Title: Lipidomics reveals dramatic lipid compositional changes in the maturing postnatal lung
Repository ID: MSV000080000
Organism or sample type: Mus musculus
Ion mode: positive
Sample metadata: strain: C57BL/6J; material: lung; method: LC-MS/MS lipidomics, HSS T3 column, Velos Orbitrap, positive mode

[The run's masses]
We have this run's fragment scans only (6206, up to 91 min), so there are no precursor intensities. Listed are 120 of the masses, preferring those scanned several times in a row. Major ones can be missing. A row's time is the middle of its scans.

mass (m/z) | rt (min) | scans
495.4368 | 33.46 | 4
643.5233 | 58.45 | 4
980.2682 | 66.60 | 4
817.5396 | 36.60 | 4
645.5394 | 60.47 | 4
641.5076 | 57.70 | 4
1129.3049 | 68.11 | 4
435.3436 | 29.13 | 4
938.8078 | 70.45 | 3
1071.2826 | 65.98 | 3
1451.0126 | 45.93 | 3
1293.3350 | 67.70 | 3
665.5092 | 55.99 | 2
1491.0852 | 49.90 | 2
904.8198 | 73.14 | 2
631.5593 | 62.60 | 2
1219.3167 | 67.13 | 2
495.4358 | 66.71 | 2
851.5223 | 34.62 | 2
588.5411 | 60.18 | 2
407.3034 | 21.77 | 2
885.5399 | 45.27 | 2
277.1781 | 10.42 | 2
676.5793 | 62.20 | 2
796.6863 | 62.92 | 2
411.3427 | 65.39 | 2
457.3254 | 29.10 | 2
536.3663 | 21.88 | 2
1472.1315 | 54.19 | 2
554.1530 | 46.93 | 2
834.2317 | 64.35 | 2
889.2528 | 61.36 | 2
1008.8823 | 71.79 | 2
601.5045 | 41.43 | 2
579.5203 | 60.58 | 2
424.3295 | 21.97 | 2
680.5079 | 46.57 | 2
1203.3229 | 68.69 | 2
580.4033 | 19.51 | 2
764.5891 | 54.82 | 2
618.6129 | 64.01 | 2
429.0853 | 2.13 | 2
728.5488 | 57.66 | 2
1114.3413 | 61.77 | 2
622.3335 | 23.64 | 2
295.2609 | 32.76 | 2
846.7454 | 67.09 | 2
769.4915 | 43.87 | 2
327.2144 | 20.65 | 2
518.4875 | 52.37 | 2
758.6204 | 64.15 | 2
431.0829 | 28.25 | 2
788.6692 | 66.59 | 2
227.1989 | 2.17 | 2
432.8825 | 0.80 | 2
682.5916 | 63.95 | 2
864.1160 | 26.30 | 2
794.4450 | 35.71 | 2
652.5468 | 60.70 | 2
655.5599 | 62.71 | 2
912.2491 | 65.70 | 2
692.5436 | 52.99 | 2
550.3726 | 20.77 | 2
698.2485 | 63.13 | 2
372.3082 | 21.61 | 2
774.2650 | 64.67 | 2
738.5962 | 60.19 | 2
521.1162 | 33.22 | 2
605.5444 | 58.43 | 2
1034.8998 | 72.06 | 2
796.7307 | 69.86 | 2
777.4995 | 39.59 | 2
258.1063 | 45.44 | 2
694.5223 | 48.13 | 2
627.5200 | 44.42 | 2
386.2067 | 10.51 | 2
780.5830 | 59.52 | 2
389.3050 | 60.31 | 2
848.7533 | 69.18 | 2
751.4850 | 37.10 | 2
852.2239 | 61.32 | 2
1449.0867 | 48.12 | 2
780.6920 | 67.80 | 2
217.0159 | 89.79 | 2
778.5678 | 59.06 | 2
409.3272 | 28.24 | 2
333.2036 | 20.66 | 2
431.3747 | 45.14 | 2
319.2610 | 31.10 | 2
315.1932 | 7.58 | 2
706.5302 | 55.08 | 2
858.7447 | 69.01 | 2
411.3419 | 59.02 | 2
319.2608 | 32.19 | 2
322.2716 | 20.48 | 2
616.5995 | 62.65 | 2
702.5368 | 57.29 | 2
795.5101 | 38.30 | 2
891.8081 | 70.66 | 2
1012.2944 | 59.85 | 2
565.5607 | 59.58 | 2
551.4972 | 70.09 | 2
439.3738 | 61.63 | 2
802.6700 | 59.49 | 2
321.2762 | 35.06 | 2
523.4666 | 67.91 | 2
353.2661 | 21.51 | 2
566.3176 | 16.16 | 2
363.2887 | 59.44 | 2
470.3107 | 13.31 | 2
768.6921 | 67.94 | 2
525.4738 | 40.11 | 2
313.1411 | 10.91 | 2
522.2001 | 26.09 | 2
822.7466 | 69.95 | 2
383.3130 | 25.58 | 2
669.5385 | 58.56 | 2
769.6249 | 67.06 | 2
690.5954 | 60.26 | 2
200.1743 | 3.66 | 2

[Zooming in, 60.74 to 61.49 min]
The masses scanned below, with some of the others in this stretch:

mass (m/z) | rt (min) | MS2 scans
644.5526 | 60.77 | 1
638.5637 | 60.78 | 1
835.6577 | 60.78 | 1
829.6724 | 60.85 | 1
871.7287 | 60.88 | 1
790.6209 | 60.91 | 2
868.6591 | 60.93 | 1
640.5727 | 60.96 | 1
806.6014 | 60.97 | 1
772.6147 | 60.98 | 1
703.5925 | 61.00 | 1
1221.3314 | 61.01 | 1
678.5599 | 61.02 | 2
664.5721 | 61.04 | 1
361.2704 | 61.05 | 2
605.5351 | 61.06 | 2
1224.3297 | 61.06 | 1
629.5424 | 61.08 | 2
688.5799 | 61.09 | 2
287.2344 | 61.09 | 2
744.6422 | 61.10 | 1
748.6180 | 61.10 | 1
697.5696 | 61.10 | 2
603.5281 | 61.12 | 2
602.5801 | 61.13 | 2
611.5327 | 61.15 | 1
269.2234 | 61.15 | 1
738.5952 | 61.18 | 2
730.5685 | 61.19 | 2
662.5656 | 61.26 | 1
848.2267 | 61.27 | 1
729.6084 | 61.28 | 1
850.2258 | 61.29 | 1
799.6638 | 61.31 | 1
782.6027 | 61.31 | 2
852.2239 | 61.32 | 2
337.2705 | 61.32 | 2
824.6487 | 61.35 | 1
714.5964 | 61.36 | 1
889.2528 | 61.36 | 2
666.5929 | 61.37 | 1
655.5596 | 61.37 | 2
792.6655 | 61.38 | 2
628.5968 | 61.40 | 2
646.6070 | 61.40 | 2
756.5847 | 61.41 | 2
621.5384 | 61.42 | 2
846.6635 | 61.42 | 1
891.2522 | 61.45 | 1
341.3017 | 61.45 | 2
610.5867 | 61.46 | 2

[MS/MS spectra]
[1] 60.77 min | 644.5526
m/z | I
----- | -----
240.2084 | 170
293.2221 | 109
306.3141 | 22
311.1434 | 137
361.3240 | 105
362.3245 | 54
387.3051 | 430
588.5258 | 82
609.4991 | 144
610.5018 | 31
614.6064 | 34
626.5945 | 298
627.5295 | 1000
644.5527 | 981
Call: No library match. Formula candidates: C36H74N3O6+ 0.47. Mass differences fit NH3 to 627.5295.

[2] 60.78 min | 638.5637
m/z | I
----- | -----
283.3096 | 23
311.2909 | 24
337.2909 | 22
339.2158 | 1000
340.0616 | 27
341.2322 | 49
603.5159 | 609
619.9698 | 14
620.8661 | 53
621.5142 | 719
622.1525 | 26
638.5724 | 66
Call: Tentative composition C39H76NO5+. This scan alone may not settle the call. Some main peaks are unassigned, so the spectrum may be mixed.

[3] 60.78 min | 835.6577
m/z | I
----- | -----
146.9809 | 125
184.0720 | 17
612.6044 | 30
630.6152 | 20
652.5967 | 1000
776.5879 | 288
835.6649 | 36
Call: [M+Na]+ of SM 42:2;O2, C47H93N2O6P.
Fragment ions: 835.6649 C47H93N2NaO6P+ precursor; 776.5879 C44H84NNaO6P+ loss of C3H9N; 146.9809 C2H5NaO4P+

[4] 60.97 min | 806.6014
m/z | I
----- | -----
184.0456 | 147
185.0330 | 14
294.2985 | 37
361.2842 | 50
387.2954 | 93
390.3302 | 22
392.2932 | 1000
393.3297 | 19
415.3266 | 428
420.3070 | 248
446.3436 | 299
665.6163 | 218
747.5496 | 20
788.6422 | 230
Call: Tentative composition C47H85NO7P+. Class: Glycerophospholipids.
Fragment ions: 665.6163 C46H81O2+; 420.3070 C25H42NO4+; 392.2932 C27H38NO+; 361.2842 C20H42O3P+

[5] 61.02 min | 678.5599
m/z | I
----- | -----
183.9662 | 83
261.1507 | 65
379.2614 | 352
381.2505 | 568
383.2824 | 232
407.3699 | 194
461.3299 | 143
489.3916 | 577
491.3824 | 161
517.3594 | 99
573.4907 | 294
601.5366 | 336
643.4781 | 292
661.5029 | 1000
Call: Tentative composition C41H76NO6+. This scan alone may not settle the call.

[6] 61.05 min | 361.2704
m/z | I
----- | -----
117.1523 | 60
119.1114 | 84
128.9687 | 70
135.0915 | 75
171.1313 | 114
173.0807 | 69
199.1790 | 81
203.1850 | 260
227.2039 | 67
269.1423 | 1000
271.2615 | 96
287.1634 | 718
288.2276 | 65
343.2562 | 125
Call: The ion is C23H37O3+. This scan alone may not settle the call. Some main peaks are unassigned, so the spectrum may be mixed.

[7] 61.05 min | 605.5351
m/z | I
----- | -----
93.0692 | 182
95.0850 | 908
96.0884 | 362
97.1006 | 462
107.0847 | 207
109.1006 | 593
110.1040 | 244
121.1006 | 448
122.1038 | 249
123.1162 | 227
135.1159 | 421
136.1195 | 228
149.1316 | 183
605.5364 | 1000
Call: Tentative composition C39H71O4+.

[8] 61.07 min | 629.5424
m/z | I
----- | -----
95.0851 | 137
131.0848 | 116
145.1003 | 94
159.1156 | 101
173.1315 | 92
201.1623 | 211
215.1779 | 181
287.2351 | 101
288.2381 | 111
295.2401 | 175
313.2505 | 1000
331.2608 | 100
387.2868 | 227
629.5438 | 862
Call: The ion is C41H73O4+. Class: Glycerolipids.
Fragment ions: 629.5438 C41H73O4+ precursor; 387.2868 C25H39O3+; 331.2608 C22H35O2+; 313.2505 C22H33O+; 295.2401 C22H31+; 287.2351 C20H31O+; 215.1779 C16H23+; 201.1623 C15H21+; 173.1315 C13H17+; 159.1156 C12H15+; 145.1003 C11H13+; 131.0848 C10H11+; 95.0851 C7H11+

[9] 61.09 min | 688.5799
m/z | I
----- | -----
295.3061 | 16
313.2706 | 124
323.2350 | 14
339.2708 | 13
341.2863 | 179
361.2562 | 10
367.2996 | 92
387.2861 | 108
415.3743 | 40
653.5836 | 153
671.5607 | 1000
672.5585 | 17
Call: Ion C43H78NO5+, likely [M+NH4]+ of C43H74O5; structure open. Class: Glycerolipids. This scan alone may not settle the call.
Fragment ions: 671.5607 C43H75O5+ loss of NH3; 415.3743 C25H51O4+; 387.2861 C25H39O3+; 313.2706 C19H37O3+

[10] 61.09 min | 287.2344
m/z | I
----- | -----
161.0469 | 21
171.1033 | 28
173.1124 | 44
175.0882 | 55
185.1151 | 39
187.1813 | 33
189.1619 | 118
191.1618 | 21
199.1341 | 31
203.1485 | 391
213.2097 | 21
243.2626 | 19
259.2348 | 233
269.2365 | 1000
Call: The ion is C20H31O+. This scan alone may not settle the call. Some main peaks are unassigned, so the spectrum may be mixed.

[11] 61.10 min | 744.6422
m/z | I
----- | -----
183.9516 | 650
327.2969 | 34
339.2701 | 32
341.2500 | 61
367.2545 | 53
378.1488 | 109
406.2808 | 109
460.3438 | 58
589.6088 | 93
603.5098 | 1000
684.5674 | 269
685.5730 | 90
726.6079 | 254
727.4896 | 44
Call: Tentative composition C47H86NO5+. This scan alone may not settle the call. Some main peaks are unassigned, so the spectrum may be mixed.

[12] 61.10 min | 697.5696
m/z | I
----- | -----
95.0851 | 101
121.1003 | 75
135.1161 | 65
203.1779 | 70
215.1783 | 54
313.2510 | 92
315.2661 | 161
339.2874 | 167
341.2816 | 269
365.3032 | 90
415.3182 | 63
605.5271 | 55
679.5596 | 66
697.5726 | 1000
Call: Ion C45H77O5+, likely [M+H]+ of C45H76O5; structure open. Class: Glycerolipids.
Fragment ions: 697.5726 C45H77O5+ precursor; 679.5596 C45H75O4+ loss of H2O; 605.5271 C42H69O2+ loss of C3H8O3; 415.3182 C27H43O3+; 365.3032 C23H41O3+; 341.2816 C24H37O+; 339.2874 C21H39O3+; 315.2661 C22H35O+; 313.2510 C22H33O+; 215.1783 C16H23+; 203.1779 C15H23+; 135.1161 C10H15+; 121.1003 C9H13+; 95.0851 C7H11+

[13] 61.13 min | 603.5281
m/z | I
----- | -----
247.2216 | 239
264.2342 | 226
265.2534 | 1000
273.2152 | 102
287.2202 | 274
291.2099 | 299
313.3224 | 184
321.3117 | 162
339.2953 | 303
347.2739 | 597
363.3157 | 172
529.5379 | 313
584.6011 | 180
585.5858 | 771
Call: The ion is C39H71O4+. This scan alone may not settle the call.

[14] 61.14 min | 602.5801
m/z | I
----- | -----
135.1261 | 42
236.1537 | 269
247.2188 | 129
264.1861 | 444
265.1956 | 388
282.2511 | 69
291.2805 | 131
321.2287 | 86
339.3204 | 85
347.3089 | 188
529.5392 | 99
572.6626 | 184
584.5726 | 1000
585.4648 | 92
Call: The ion is C40H76NO2+. This scan alone may not settle the call.

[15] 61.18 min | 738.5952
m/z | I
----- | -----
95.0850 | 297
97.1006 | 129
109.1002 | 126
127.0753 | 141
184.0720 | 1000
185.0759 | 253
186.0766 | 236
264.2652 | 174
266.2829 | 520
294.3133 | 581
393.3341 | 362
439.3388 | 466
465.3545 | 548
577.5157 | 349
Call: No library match. No confident formula. Low-mass fragments fit 127.0753 C7H11O2+, 109.1002 C8H13+, 97.1006 C7H13+, 95.0850 C7H11+.

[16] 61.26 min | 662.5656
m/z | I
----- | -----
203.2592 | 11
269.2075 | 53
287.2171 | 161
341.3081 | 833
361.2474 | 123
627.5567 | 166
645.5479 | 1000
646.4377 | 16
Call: Tentative composition C41H76NO5+.

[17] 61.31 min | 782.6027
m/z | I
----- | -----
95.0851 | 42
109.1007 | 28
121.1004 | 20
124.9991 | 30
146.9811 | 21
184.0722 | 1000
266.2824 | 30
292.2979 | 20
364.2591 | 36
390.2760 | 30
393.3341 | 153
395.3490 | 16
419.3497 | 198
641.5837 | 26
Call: Tentative composition C45H85NO7P+. This scan alone may not settle the call.
Fragment ions: 419.3497 C27H47O3+; 393.3341 C25H45O3+; 184.0722 C5H15NO4P+; 95.0851 C7H11+

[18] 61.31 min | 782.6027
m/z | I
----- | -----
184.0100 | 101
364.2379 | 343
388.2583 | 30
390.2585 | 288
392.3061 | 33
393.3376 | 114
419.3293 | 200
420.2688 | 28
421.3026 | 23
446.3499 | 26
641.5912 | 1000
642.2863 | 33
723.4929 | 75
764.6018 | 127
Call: Tentative composition C45H85NO7P+. This scan alone may not settle the call.

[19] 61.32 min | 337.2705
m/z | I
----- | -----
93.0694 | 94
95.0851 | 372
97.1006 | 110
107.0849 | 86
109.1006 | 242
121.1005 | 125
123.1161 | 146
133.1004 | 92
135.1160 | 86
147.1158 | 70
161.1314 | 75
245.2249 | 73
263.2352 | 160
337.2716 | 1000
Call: Probably MG 18:2, C21H38O4, as [M+H-H2O]+.
Fragment ions: 337.2716 C21H37O3+ precursor; 263.2352 C18H31O+ loss of C3H6O2; 245.2249 C18H29+ loss of C3H8O3; 161.1314 C12H17+; 147.1158 C11H15+; 135.1160 C10H15+; 133.1004 C10H13+; 123.1161 C9H15+; 121.1005 C9H13+; 109.1006 C8H13+; 107.0849 C8H11+; 97.1006 C7H13+; 95.0851 C7H11+; 93.0694 C7H9+

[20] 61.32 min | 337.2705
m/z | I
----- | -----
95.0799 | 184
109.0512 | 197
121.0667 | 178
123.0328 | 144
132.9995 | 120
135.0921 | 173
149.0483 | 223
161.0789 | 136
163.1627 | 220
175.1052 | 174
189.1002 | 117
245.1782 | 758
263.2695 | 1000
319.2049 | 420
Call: The ion is C21H37O3+. This scan alone may not settle the call. Some main peaks are unassigned, so the spectrum may be mixed.

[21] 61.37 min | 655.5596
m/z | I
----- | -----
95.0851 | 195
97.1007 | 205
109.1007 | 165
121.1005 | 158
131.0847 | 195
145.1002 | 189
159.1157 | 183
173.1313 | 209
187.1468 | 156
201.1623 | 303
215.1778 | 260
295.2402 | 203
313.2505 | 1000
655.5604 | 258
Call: The ion is C43H75O4+. Class: Glycerolipids.
Fragment ions: 655.5604 C43H75O4+ precursor; 313.2505 C22H33O+; 295.2402 C22H31+; 215.1778 C16H23+; 201.1623 C15H21+; 187.1468 C14H19+; 173.1313 C13H17+; 159.1157 C12H15+; 145.1002 C11H13+; 131.0847 C10H11+; 121.1005 C9H13+; 109.1007 C8H13+; 97.1007 C7H13+; 95.0851 C7H11+

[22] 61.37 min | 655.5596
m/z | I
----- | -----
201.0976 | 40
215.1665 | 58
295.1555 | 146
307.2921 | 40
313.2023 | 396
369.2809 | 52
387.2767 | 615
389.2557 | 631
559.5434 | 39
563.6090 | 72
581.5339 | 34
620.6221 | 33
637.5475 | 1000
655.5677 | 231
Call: The ion is C43H75O4+. This scan alone may not settle the call. Some main peaks are unassigned, so the spectrum may be mixed.

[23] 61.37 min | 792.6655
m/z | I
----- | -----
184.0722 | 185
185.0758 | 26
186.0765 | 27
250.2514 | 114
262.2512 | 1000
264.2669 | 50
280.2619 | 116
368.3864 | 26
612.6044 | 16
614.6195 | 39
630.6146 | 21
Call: A weak lead: HexCer 42:2;O2, C48H91NO8, [M+H-H2O]+.
Fragment ions: 280.2619 C18H34NO+; 264.2669 C18H34N+; 262.2512 C18H32N+; 250.2514 C17H32N+

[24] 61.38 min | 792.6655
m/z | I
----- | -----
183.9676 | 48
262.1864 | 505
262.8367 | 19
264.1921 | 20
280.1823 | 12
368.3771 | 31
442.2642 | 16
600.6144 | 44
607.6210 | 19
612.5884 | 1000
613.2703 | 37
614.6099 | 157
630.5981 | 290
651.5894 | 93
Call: A weak lead: HexCer 42:2;O2, C48H91NO8, [M+H-H2O]+. This scan alone may not settle the call.
Fragment ions: 651.5894 C41H79O5+; 630.5981 C38H80NO5+; 612.5884 C38H78NO4+

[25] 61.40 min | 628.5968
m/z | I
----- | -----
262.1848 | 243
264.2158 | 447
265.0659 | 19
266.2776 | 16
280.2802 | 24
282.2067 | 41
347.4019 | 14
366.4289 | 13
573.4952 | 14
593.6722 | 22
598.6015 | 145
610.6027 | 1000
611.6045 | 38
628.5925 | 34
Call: The ion is C42H78NO2+. This scan alone may not settle the call. Some main peaks are unassigned, so the spectrum may be mixed.

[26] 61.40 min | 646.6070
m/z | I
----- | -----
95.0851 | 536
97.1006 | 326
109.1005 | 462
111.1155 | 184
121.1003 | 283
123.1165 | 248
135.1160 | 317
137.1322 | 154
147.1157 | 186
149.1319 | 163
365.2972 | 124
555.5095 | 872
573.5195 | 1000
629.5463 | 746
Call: Tentative composition C42H80NO3+.
Fragment ions: 573.5195 C38H69O3+ loss of C4H11N; 149.1319 C11H17+; 147.1157 C11H15+; 137.1322 C10H17+; 135.1160 C10H15+; 123.1165 C9H15+; 121.1003 C9H13+; 111.1155 C8H15+; 109.1005 C8H13+; 97.1006 C7H13+; 95.0851 C7H11+

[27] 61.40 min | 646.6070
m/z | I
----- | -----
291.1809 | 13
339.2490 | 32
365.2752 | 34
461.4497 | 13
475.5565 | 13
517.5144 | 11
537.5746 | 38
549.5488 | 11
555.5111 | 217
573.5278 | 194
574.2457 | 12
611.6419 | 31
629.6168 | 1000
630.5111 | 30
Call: Tentative composition C42H80NO3+. This ion alone may not settle the call.

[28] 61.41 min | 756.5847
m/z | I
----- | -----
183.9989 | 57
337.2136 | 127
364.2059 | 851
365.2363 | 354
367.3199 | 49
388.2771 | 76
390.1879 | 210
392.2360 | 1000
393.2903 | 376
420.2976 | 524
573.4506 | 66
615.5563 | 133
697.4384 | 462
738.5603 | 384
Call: The ion is C43H83NO7P+. This scan alone may not settle the call.

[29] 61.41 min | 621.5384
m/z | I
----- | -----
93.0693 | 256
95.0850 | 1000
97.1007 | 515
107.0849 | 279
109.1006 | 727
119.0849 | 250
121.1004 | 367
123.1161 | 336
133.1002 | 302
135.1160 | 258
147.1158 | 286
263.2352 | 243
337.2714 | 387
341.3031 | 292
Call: Tentative composition C39H73O5+.
Fragment ions: 341.3031 C21H41O3+; 337.2714 C21H37O3+; 263.2352 C18H31O+; 147.1158 C11H15+; 135.1160 C10H15+; 133.1002 C10H13+; 123.1161 C9H15+; 121.1004 C9H13+; 119.0849 C9H11+; 109.1006 C8H13+; 107.0849 C8H11+; 97.1007 C7H13+; 95.0850 C7H11+; 93.0693 C7H9+

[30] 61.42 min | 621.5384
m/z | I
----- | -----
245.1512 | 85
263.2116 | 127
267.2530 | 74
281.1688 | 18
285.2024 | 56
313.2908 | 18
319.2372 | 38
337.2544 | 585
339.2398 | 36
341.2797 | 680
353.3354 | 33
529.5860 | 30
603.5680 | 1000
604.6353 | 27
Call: The ion is C39H73O5+. This scan alone may not settle the call. Some main peaks are unassigned, so the spectrum may be mixed.

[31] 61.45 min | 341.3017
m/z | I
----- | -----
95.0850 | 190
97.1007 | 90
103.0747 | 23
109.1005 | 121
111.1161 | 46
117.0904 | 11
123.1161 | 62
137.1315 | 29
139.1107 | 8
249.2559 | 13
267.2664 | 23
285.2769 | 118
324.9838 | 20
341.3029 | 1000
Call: Ion C21H41O3+, likely [M+H]+ of C21H40O3; structure open.
Fragment ions: 341.3029 C21H41O3+ precursor; 285.2769 C18H37O2+ loss of C3H4O; 267.2664 C18H35O+ loss of C3H6O2; 249.2559 C18H33+ loss of C3H8O3; 139.1107 C9H15O+; 137.1315 C10H17+; 123.1161 C9H15+; 117.0904 C6H13O2+; 111.1161 C8H15+; 109.1005 C8H13+; 103.0747 C5H11O2+; 97.1007 C7H13+; 95.0850 C7H11+

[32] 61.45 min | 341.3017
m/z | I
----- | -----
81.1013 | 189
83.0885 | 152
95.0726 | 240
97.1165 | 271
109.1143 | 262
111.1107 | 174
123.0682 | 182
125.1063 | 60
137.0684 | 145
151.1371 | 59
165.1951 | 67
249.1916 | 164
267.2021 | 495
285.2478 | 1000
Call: Tentative composition C21H41O3+. This scan alone may not settle the call. Some main peaks are unassigned, so the spectrum may be mixed.

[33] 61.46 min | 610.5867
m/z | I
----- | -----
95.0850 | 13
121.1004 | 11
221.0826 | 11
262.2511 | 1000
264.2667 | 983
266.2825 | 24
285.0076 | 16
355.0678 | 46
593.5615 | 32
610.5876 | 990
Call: Tentative composition C42H76NO+.
Fragment ions: 610.5876 C42H76NO+ precursor; 264.2667 C18H34N+; 262.2511 C18H32N+

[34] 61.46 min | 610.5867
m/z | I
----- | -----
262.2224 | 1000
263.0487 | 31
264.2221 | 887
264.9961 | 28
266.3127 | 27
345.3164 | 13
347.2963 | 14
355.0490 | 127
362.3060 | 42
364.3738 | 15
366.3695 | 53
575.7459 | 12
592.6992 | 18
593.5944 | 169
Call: The ion is C42H76NO+. This ion alone may not settle the call. Some main peaks are unassigned, so the spectrum may be mixed.

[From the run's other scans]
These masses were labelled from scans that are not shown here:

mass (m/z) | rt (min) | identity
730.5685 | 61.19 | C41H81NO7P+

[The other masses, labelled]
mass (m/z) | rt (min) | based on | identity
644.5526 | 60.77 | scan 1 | unknown
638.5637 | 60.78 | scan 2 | tentatively C39H76NO5+ (the spectrum may be mixed)
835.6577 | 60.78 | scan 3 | SM 42:2;O2, C47H93N2O6P [M+Na]+
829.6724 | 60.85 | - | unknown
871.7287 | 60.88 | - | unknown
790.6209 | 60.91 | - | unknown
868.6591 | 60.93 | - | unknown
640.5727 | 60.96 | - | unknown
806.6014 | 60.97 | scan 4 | tentatively C47H85NO7P+
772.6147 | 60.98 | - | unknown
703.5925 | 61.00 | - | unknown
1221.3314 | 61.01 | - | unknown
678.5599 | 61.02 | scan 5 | tentatively C41H76NO6+
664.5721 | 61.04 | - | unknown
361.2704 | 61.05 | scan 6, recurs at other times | probably C23H37O3+ (the spectrum may be mixed) (perhaps background, or a peak's tail)
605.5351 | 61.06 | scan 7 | perhaps an isotope peak of C39H71O4+
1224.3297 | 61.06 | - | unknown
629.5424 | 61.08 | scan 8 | C41H73O4+
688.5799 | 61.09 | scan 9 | probably C43H74O5 [M+NH4]+
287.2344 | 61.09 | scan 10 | probably C20H31O+ (the spectrum may be mixed)
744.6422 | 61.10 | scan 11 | tentatively C47H86NO5+ (the spectrum may be mixed)
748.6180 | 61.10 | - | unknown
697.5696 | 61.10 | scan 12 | probably C45H76O5 [M+H]+
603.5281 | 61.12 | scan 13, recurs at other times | probably C39H71O4+ (perhaps background, or a peak's tail)
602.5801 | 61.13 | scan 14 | probably C40H76NO2+
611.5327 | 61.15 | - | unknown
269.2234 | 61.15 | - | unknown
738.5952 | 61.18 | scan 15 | unknown
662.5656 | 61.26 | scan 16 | tentatively C41H76NO5+
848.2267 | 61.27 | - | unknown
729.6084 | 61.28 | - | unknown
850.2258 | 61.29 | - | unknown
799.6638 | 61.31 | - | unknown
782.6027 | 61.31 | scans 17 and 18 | tentatively C45H85NO7P+
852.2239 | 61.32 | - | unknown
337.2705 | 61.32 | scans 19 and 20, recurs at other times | likely MG 18:2, C21H38O4 [M+H-H2O]+ (perhaps background, or a peak's tail)
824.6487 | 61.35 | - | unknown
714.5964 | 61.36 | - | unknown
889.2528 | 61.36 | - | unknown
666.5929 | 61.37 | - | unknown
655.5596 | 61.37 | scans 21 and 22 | C43H75O4+
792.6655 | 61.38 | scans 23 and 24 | tentatively HexCer 42:2;O2, C48H91NO8 [M+H-H2O]+
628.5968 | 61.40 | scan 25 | probably C42H78NO2+ (the spectrum may be mixed)
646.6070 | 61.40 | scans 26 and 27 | tentatively C42H80NO3+
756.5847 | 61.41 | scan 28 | probably C43H83NO7P+
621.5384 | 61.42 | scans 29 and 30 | tentatively C39H73O5+
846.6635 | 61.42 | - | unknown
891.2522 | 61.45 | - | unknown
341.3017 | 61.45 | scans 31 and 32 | probably C21H40O3 [M+H]+
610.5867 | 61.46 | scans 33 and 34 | tentatively C42H76NO+